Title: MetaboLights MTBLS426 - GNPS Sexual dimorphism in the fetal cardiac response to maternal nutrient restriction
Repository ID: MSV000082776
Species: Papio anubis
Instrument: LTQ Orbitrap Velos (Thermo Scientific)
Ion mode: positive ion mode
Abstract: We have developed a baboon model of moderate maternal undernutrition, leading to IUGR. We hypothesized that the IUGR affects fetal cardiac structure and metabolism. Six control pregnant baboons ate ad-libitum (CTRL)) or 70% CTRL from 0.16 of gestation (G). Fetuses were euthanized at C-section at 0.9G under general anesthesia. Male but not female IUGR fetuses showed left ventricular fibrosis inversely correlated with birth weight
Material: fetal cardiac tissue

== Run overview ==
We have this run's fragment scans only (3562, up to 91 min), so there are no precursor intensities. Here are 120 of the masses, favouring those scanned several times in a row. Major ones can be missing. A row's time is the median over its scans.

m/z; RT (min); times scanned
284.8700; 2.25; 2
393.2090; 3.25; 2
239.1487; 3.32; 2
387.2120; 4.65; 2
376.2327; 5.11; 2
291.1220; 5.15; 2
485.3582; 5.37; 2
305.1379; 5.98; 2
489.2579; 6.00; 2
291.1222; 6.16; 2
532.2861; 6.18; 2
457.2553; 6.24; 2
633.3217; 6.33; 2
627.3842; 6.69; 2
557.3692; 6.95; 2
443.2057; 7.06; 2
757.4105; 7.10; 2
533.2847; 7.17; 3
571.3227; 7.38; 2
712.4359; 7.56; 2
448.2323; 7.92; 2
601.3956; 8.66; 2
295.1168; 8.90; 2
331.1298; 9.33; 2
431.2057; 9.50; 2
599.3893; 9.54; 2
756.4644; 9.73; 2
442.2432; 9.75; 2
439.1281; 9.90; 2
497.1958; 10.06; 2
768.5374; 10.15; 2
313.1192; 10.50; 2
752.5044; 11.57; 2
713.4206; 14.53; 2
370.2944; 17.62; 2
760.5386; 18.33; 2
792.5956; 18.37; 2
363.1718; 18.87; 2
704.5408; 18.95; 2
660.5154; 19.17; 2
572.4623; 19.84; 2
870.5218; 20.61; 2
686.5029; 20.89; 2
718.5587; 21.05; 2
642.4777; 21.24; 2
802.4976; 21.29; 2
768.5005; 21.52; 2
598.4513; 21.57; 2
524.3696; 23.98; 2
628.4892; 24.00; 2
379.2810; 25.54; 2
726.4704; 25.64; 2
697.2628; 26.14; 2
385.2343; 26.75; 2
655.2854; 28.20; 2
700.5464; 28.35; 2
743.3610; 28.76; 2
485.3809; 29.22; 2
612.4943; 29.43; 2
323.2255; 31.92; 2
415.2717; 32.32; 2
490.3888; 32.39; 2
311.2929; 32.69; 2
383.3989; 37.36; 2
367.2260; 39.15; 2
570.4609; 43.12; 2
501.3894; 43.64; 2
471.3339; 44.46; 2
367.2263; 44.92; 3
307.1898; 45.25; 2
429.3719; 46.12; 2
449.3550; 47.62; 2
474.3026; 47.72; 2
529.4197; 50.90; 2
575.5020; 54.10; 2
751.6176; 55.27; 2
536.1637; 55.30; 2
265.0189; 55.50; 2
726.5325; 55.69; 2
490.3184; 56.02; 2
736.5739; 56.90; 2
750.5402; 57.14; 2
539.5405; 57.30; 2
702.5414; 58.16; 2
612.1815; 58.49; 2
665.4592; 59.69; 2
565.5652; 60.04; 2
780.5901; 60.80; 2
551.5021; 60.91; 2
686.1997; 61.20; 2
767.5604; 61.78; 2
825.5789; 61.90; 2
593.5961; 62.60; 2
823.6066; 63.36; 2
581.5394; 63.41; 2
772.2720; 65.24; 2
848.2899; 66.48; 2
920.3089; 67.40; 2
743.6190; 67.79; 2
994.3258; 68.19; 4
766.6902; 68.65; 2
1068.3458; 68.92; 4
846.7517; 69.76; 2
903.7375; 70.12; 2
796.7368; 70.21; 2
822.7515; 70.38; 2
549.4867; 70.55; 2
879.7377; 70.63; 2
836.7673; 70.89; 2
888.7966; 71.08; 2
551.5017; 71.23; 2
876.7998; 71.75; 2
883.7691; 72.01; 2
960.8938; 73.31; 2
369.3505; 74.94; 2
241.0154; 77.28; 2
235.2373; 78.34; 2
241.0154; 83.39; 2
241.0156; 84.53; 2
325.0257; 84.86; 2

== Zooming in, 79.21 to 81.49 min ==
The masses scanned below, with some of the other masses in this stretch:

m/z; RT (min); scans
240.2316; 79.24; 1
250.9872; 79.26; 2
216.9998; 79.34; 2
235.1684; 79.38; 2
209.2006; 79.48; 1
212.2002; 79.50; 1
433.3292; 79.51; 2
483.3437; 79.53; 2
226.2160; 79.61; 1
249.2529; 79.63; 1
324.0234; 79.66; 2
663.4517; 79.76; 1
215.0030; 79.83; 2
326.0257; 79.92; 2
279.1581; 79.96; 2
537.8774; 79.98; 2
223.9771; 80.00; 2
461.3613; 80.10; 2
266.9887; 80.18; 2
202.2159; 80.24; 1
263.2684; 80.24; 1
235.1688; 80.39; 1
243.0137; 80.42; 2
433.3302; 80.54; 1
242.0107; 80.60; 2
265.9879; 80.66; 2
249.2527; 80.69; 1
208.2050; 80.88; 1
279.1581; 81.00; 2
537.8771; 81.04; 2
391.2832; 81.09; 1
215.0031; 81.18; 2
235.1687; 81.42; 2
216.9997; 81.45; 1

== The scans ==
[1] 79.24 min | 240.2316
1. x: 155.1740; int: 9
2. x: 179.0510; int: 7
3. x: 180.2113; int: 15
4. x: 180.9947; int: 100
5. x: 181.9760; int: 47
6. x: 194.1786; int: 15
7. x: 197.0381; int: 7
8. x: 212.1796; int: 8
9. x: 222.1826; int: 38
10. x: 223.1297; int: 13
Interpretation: Tentative composition C15H30NO+. Much of the strong signal is not assigned to this ion.

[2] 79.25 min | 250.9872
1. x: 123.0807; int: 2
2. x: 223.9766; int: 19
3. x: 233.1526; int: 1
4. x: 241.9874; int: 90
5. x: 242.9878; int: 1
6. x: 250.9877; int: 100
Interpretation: Reads as inorganic or metal-containing ion. Estimated probability 0.80.

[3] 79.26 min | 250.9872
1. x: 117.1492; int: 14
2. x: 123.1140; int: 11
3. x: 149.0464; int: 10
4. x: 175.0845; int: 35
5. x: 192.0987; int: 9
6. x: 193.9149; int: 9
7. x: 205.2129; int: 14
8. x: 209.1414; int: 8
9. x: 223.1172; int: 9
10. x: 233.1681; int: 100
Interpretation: Reads as inorganic or metal-containing ion. This scan alone may not settle the call. Estimated probability 0.78.

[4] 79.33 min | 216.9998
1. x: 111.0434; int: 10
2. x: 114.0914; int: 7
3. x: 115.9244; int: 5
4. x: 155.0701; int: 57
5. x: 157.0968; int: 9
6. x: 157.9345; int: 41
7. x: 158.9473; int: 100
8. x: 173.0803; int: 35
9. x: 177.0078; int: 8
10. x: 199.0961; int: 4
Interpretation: No confident formula. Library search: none.

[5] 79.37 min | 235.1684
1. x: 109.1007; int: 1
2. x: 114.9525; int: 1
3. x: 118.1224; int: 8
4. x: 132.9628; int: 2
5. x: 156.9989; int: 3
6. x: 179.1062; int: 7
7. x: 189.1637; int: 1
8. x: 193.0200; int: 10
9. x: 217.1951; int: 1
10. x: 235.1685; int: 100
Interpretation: Tentative composition C15H23O2+. The call may need more than this one scan.

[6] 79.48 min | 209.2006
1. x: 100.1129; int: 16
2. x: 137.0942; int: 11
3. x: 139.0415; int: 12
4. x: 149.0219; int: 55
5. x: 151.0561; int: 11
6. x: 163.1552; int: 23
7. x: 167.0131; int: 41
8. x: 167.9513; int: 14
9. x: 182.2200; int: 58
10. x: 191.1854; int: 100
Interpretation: Ion formula C13H25N2+; adduct and structure open. This scan alone may not settle the call. Much of the strong signal is not assigned to this ion.

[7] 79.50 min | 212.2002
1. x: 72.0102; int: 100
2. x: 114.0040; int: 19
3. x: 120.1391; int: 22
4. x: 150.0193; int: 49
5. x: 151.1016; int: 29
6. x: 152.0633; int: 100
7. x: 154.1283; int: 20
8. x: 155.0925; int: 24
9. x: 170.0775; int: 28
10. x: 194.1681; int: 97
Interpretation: Tentative composition C13H26NO+. Much of the strong signal is not assigned to this ion.

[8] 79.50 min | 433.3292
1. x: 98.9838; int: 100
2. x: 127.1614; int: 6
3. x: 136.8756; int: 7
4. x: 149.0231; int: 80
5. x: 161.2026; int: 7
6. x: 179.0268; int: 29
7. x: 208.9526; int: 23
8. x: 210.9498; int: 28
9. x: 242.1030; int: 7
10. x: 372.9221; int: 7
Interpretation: Tentative composition C27H45O4+. Much of the strong signal is not assigned to this ion.

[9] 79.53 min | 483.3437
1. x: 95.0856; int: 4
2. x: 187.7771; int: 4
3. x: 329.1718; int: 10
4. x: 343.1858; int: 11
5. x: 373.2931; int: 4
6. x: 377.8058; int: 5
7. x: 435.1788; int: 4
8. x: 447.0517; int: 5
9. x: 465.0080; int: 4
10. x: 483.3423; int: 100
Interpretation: Tentative composition C29H48NaO4+.

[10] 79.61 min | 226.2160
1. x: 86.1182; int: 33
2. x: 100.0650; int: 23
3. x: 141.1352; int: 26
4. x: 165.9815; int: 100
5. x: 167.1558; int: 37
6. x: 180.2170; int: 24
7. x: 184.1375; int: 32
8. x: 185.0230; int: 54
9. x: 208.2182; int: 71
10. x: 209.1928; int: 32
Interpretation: Tentative composition C14H28NO+. Much of the strong signal is not assigned to this ion.

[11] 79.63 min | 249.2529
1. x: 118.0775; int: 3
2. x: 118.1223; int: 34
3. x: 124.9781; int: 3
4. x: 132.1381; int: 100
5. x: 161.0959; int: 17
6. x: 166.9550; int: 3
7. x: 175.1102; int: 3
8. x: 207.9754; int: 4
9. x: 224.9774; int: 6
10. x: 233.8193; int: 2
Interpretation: Small ions: 132.1381 C7H18NO+, 118.1223 C6H16NO+. No confident formula. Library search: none.

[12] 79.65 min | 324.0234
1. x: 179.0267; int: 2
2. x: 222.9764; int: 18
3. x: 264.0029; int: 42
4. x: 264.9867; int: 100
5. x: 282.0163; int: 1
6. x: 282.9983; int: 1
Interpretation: Losses from the precursor: C2H4O2 to 264.0029. Ranked ion formulas (unconfirmed): C11H12NNaO7P+, score 0.51. Top candidate: [M+Na]+ of C11H12NO7P. If C11H12NNaO7P+: fragments: 264.9867 C9H7NaO6P+, 264.0029 C9H8NNaO5P+, 222.9764 C7H5NaO5P+. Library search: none.

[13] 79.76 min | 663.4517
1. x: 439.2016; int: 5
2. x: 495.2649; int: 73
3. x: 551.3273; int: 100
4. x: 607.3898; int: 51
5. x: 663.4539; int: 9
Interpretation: Likely Tris(2,4-di-tert-butylphenyl)phosphate, CC(C)(C)c1ccc(OP(=O)(Oc2ccc(C(C)(C)C)cc2C(C)(C)C)Oc2ccc(C(C)(C)C)cc2C(C)(C)C)c(C(C)(C)C)c1 (C42H63O4P, [M+H]+). Estimated probability 0.80. Likely class: Organic phosphoric acids and derivatives.
Chance of each structure for C42H63O4P [M+H]+: 80% Tris(2,4-di-tert-butylphenyl)phosphate, CC(C)(C)c1ccc(OP(=O)(Oc2ccc(C(C)(C)C)cc2C(C)(C)C)Oc2ccc(C(C)(C)C)cc2C(C)(C)C)c(C(C)(C)C)c1; 4% tris(3,5-ditert-butylphenyl) phosphate, CC(C)(C)c1cc(OP(=O)(Oc2cc(C(C)(C)C)cc(C(C)(C)C)c2)Oc2cc(C(C)(C)C)cc(C(C)(C)C)c2)cc(C(C)(C)C)c1; 16% other
Peak assignments: 439.2016 C26H32O4P+; 495.2649 C30H40O4P+ (loss of C12H24); 551.3273 C34H48O4P+ (loss of C8H16); 607.3898 C38H56O4P+ (loss of C4H8); 663.4539 precursor

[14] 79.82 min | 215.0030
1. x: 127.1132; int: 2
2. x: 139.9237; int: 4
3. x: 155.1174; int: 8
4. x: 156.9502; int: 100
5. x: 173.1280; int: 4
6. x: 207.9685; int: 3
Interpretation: Reads as inorganic or metal-containing ion. Estimated probability 0.80.

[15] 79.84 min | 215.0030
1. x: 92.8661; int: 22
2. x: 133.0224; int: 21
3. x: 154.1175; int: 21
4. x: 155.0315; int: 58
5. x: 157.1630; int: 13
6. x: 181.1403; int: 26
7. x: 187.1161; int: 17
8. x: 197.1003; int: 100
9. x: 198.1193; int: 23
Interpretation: Reads as inorganic or metal-containing ion. This scan alone may not settle the call. Estimated probability 0.78.

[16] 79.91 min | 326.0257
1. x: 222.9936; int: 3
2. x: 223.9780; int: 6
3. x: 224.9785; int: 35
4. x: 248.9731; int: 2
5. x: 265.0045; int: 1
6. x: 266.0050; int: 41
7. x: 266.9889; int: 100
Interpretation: Losses from the precursor: C2H4O2 to 266.0050. Ranked ion formulas (unconfirmed): C12H12N3O4S2+, score 0.82. Top candidate: [M+H]+ of C12H11N3O4S2. If C12H12N3O4S2+: fragments: 266.9889 C10H7N2O3S2+, 266.0050 C10H8N3O2S2+, 224.9785 C8H5N2O2S2+, 223.9780 C4H6N3O4S2+. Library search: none.

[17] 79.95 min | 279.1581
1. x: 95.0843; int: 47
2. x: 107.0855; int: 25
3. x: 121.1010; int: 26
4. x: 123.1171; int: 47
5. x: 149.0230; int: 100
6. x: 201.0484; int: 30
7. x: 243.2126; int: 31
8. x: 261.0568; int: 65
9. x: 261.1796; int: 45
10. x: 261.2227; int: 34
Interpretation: Likely formula C16H22O4 ([M+H]+, ion C16H23O4+).

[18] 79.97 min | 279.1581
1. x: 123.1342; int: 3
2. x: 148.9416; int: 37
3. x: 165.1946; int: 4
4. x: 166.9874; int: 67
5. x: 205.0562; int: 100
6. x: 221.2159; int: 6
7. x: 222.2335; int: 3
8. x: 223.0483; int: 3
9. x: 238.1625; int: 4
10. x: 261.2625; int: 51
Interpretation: Ion formula C16H23O4+; adduct and structure open. This scan alone may not settle the call. Much of the strong signal is not assigned to this ion.

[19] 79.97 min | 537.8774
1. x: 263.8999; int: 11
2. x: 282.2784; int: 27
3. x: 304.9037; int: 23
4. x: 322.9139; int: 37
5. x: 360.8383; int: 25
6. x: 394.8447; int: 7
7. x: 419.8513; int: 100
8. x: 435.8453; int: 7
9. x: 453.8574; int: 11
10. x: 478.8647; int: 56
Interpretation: Reads as inorganic or metal-containing ion. Estimated probability 0.80.

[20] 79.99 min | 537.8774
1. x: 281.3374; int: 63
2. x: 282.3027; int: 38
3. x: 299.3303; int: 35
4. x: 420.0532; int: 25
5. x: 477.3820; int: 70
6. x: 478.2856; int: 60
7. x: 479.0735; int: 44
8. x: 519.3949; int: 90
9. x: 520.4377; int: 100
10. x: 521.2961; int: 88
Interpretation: Reads as inorganic or metal-containing ion. This scan alone may not settle the call. Estimated probability 0.78.

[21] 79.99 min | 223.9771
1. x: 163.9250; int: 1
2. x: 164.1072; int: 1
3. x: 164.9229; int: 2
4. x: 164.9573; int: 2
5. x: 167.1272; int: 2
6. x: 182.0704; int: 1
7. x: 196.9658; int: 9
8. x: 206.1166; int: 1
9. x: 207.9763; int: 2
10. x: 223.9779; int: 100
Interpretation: Reads as inorganic or metal-containing ion. Estimated probability 0.80.

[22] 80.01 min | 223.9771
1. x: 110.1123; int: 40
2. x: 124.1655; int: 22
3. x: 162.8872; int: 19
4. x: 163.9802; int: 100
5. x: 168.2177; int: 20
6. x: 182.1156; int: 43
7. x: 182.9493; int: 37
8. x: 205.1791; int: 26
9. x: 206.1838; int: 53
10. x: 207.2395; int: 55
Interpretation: Reads as inorganic or metal-containing ion. This scan alone may not settle the call. Estimated probability 0.78.

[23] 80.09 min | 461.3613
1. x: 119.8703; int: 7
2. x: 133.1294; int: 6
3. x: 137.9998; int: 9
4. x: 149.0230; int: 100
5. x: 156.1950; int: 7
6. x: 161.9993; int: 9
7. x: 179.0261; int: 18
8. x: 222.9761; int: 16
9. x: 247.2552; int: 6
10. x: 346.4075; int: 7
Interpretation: Likely formula C29H48O4 ([M+H]+, ion C29H49O4+). Estimated probability 0.74. Likely class: Benzene and substituted derivatives. This scan alone may not settle the call.
Chance of each structure for C29H48O4 [M+H]+: 7% 1-O-decyl 2-O-undecyl benzene-1,2-dicarboxylate, CCCCCCCCCCCOC(=O)c1ccccc1C(=O)OCCCCCCCCCC; 7% 2-henicosoxycarbonylbenzoic acid, CCCCCCCCCCCCCCCCCCCCCOC(=O)c1ccccc1C(=O)O; 3% 1-O-butyl 2-O-heptadecyl benzene-1,2-dicarboxylate, CCCCCCCCCCCCCCCCCOC(=O)c1ccccc1C(=O)OCCCC; 83% other
Peak assignments: 149.0230 C8H5O3+

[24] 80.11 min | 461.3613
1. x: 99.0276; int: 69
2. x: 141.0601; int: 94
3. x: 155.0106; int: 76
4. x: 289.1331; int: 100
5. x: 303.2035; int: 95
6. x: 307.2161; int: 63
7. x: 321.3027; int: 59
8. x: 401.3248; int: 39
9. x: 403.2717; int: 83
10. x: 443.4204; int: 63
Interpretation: Tentative composition C29H49O4+. This scan alone may not settle the call. Much of the strong signal is not assigned to this ion.

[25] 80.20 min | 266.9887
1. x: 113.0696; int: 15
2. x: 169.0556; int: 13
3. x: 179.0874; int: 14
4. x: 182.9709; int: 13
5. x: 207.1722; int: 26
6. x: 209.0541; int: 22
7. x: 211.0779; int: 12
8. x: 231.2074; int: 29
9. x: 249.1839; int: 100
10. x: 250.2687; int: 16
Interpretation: Reads as inorganic or metal-containing ion. This scan alone may not settle the call. Estimated probability 0.78.

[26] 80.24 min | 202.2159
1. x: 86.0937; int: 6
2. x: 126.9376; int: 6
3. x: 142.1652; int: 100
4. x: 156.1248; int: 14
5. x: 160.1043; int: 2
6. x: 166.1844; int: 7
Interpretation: Tentative composition C12H28NO+. Much of the strong signal is not assigned to this ion.

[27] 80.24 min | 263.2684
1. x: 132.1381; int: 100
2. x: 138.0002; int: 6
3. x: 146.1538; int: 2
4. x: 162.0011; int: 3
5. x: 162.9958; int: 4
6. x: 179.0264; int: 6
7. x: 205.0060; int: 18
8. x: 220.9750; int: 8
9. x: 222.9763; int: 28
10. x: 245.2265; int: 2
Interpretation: Tentative composition C14H35N2O2+. Estimated probability 0.81.
Peak assignments: 132.1381 C7H18NO+ (loss of C7H17NO)

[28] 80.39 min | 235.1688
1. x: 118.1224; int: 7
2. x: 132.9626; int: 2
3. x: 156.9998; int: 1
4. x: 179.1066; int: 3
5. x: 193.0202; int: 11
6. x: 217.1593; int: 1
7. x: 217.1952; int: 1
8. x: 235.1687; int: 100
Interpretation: Tentative composition C15H23O2+. The call may need more than this one scan.

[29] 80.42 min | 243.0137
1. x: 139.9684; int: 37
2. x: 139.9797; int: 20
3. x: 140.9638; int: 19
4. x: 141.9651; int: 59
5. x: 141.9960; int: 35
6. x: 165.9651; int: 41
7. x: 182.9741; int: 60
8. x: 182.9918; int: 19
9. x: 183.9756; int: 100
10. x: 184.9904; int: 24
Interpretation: Reads as inorganic or metal-containing ion. Estimated probability 0.80.

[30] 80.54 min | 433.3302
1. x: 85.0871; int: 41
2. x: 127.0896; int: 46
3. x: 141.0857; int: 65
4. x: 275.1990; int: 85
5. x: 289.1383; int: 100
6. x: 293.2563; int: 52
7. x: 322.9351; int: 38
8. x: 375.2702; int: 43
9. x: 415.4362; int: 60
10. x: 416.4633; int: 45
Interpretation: Tentative composition C27H45O4+. Much of the strong signal is not assigned to this ion.

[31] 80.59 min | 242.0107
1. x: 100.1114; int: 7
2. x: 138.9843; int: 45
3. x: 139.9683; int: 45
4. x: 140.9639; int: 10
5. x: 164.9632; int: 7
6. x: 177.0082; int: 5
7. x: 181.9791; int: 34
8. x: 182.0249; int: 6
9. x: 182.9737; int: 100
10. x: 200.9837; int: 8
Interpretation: Reads as inorganic or metal-containing ion. Estimated probability 0.80.

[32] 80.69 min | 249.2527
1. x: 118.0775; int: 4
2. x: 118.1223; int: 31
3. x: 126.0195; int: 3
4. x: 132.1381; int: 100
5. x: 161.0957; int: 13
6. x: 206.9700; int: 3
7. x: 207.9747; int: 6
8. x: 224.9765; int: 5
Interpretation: Small ions: 132.1381 C7H18NO+, 118.1223 C6H16NO+. No confident formula. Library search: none.

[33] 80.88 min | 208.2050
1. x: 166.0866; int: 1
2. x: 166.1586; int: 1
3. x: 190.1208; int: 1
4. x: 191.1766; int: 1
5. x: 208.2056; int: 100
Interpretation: Likely formula C14H25N ([M+H]+, ion C14H26N+).

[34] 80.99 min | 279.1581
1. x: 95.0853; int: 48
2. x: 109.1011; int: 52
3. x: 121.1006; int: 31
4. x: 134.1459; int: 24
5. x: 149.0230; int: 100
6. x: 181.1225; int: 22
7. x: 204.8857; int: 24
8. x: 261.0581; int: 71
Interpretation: Likely formula C16H22O4 ([M+H]+, ion C16H23O4+). Estimated probability 0.96. Likely class: Benzene and substituted derivatives.
Chance of each structure for C16H22O4 [M+H]+: 35% Dibutyl phthalate, CCCCOC(=O)c1ccccc1C(=O)OCCCC; 3% Octyl hydrogen phthalate, CCCCCCCCOC(=O)c1ccccc1C(=O)O; 62% other
Peak assignments: 95.0853 C7H11+ (loss of C9H12O4); 109.1011 C8H13+ (loss of C8H10O4); 121.1006 C9H13+ (loss of C7H10O4); 149.0230 C8H5O3+ (loss of C8H18O); 181.1225 C11H17O2+ (loss of C5H6O2)

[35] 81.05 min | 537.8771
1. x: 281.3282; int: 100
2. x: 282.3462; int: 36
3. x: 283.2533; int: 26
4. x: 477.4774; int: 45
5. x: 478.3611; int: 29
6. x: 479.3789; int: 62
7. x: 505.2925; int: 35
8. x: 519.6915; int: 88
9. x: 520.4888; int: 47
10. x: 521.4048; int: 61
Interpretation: Reads as inorganic or metal-containing ion. This scan alone may not settle the call. Estimated probability 0.78.

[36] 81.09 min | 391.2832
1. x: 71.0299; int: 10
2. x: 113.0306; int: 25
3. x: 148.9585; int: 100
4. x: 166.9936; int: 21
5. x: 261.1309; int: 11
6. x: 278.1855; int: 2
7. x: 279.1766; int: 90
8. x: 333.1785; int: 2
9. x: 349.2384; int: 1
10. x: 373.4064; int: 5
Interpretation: Tentative composition C24H39O4+. This ion alone may not settle the call. Much of the strong signal is not assigned to this ion.

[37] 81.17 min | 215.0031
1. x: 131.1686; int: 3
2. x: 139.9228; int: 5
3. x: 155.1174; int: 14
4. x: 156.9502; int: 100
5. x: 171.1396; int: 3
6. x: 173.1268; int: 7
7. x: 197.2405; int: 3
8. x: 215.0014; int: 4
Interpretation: Reads as inorganic or metal-containing ion. Estimated probability 0.80.

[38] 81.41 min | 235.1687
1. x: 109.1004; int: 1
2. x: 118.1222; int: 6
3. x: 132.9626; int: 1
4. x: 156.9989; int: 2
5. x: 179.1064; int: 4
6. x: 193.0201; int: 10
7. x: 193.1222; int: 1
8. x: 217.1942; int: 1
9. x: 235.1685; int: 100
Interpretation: Tentative composition C15H23O2+. This scan alone may not settle the call.

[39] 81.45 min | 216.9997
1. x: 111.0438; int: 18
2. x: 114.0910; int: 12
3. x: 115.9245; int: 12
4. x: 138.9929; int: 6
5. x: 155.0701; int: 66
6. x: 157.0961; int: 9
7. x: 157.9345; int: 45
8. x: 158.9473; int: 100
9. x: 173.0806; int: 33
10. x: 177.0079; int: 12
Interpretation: No confident formula. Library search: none.

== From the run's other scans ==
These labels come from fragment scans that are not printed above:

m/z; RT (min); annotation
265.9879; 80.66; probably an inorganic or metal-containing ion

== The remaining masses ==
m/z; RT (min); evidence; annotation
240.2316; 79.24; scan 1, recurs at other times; tentatively C15H30NO+ (the spectrum may be mixed) (perhaps background, or a peak's tail)
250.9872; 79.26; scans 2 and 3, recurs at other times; probably an inorganic or metal-containing ion (perhaps background, or a peak's tail)
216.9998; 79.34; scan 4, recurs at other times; unknown (perhaps background, or a peak's tail)
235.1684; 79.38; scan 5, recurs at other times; tentatively C15H23O2+ (perhaps background, or a peak's tail)
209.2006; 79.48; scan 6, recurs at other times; probably C13H25N2+ (the spectrum may be mixed) (perhaps background, or a peak's tail)
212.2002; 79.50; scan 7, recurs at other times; tentatively C13H26NO+ (the spectrum may be mixed) (perhaps background, or a peak's tail)
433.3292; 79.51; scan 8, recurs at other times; tentatively C27H45O4+ (the spectrum may be mixed) (perhaps background, or a peak's tail)
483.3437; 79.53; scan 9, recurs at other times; tentatively C29H48NaO4+ (perhaps background, or a peak's tail)
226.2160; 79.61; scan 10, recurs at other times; tentatively C14H28NO+ (the spectrum may be mixed) (perhaps background, or a peak's tail)
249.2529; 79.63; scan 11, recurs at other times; unknown (perhaps background, or a peak's tail)
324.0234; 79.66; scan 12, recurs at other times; unknown (perhaps background, or a peak's tail)
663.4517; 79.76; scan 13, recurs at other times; likely Tris(2,4-di-tert-butylphenyl)phosphate, C42H63O4P [M+H]+, usually a lab contaminant (perhaps background, or a peak's tail)
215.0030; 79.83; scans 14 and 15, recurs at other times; probably an inorganic or metal-containing ion (perhaps background, or a peak's tail)
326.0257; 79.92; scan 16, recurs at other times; unknown (perhaps background, or a peak's tail)
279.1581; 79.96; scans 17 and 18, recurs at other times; probably C16H22O4 [M+H]+ (perhaps background, or a peak's tail)
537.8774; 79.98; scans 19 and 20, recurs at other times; probably an inorganic or metal-containing ion (perhaps background, or a peak's tail)
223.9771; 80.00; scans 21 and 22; probably an inorganic or metal-containing ion
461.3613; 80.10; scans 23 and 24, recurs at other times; probably C29H48O4 [M+H]+ (perhaps background, or a peak's tail)
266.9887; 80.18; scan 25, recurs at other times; probably an inorganic or metal-containing ion (perhaps background, or a peak's tail)
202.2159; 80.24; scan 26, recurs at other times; tentatively C12H28NO+ (the spectrum may be mixed) (perhaps background, or a peak's tail)
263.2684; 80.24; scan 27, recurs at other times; tentatively C14H35N2O2+ (perhaps background, or a peak's tail)
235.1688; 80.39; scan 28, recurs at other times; tentatively C15H23O2+ (perhaps background, or a peak's tail)
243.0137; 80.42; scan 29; probably an inorganic or metal-containing ion
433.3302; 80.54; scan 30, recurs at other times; tentatively C27H45O4+ (the spectrum may be mixed) (perhaps background, or a peak's tail)
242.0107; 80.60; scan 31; probably an inorganic or metal-containing ion
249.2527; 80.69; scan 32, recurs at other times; unknown (perhaps background, or a peak's tail)
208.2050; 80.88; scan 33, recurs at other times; probably C14H25N [M+H]+ (perhaps background, or a peak's tail)
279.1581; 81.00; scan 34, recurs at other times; probably C16H22O4 [M+H]+ (perhaps background, or a peak's tail)
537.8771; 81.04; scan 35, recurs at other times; probably an inorganic or metal-containing ion (perhaps background, or a peak's tail)
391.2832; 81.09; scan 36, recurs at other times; tentatively C24H39O4+ (the spectrum may be mixed) (perhaps background, or a peak's tail)
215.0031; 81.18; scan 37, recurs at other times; probably an inorganic or metal-containing ion (perhaps background, or a peak's tail)
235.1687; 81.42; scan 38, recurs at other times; tentatively C15H23O2+ (perhaps background, or a peak's tail)
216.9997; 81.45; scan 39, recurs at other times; unknown (perhaps background, or a peak's tail)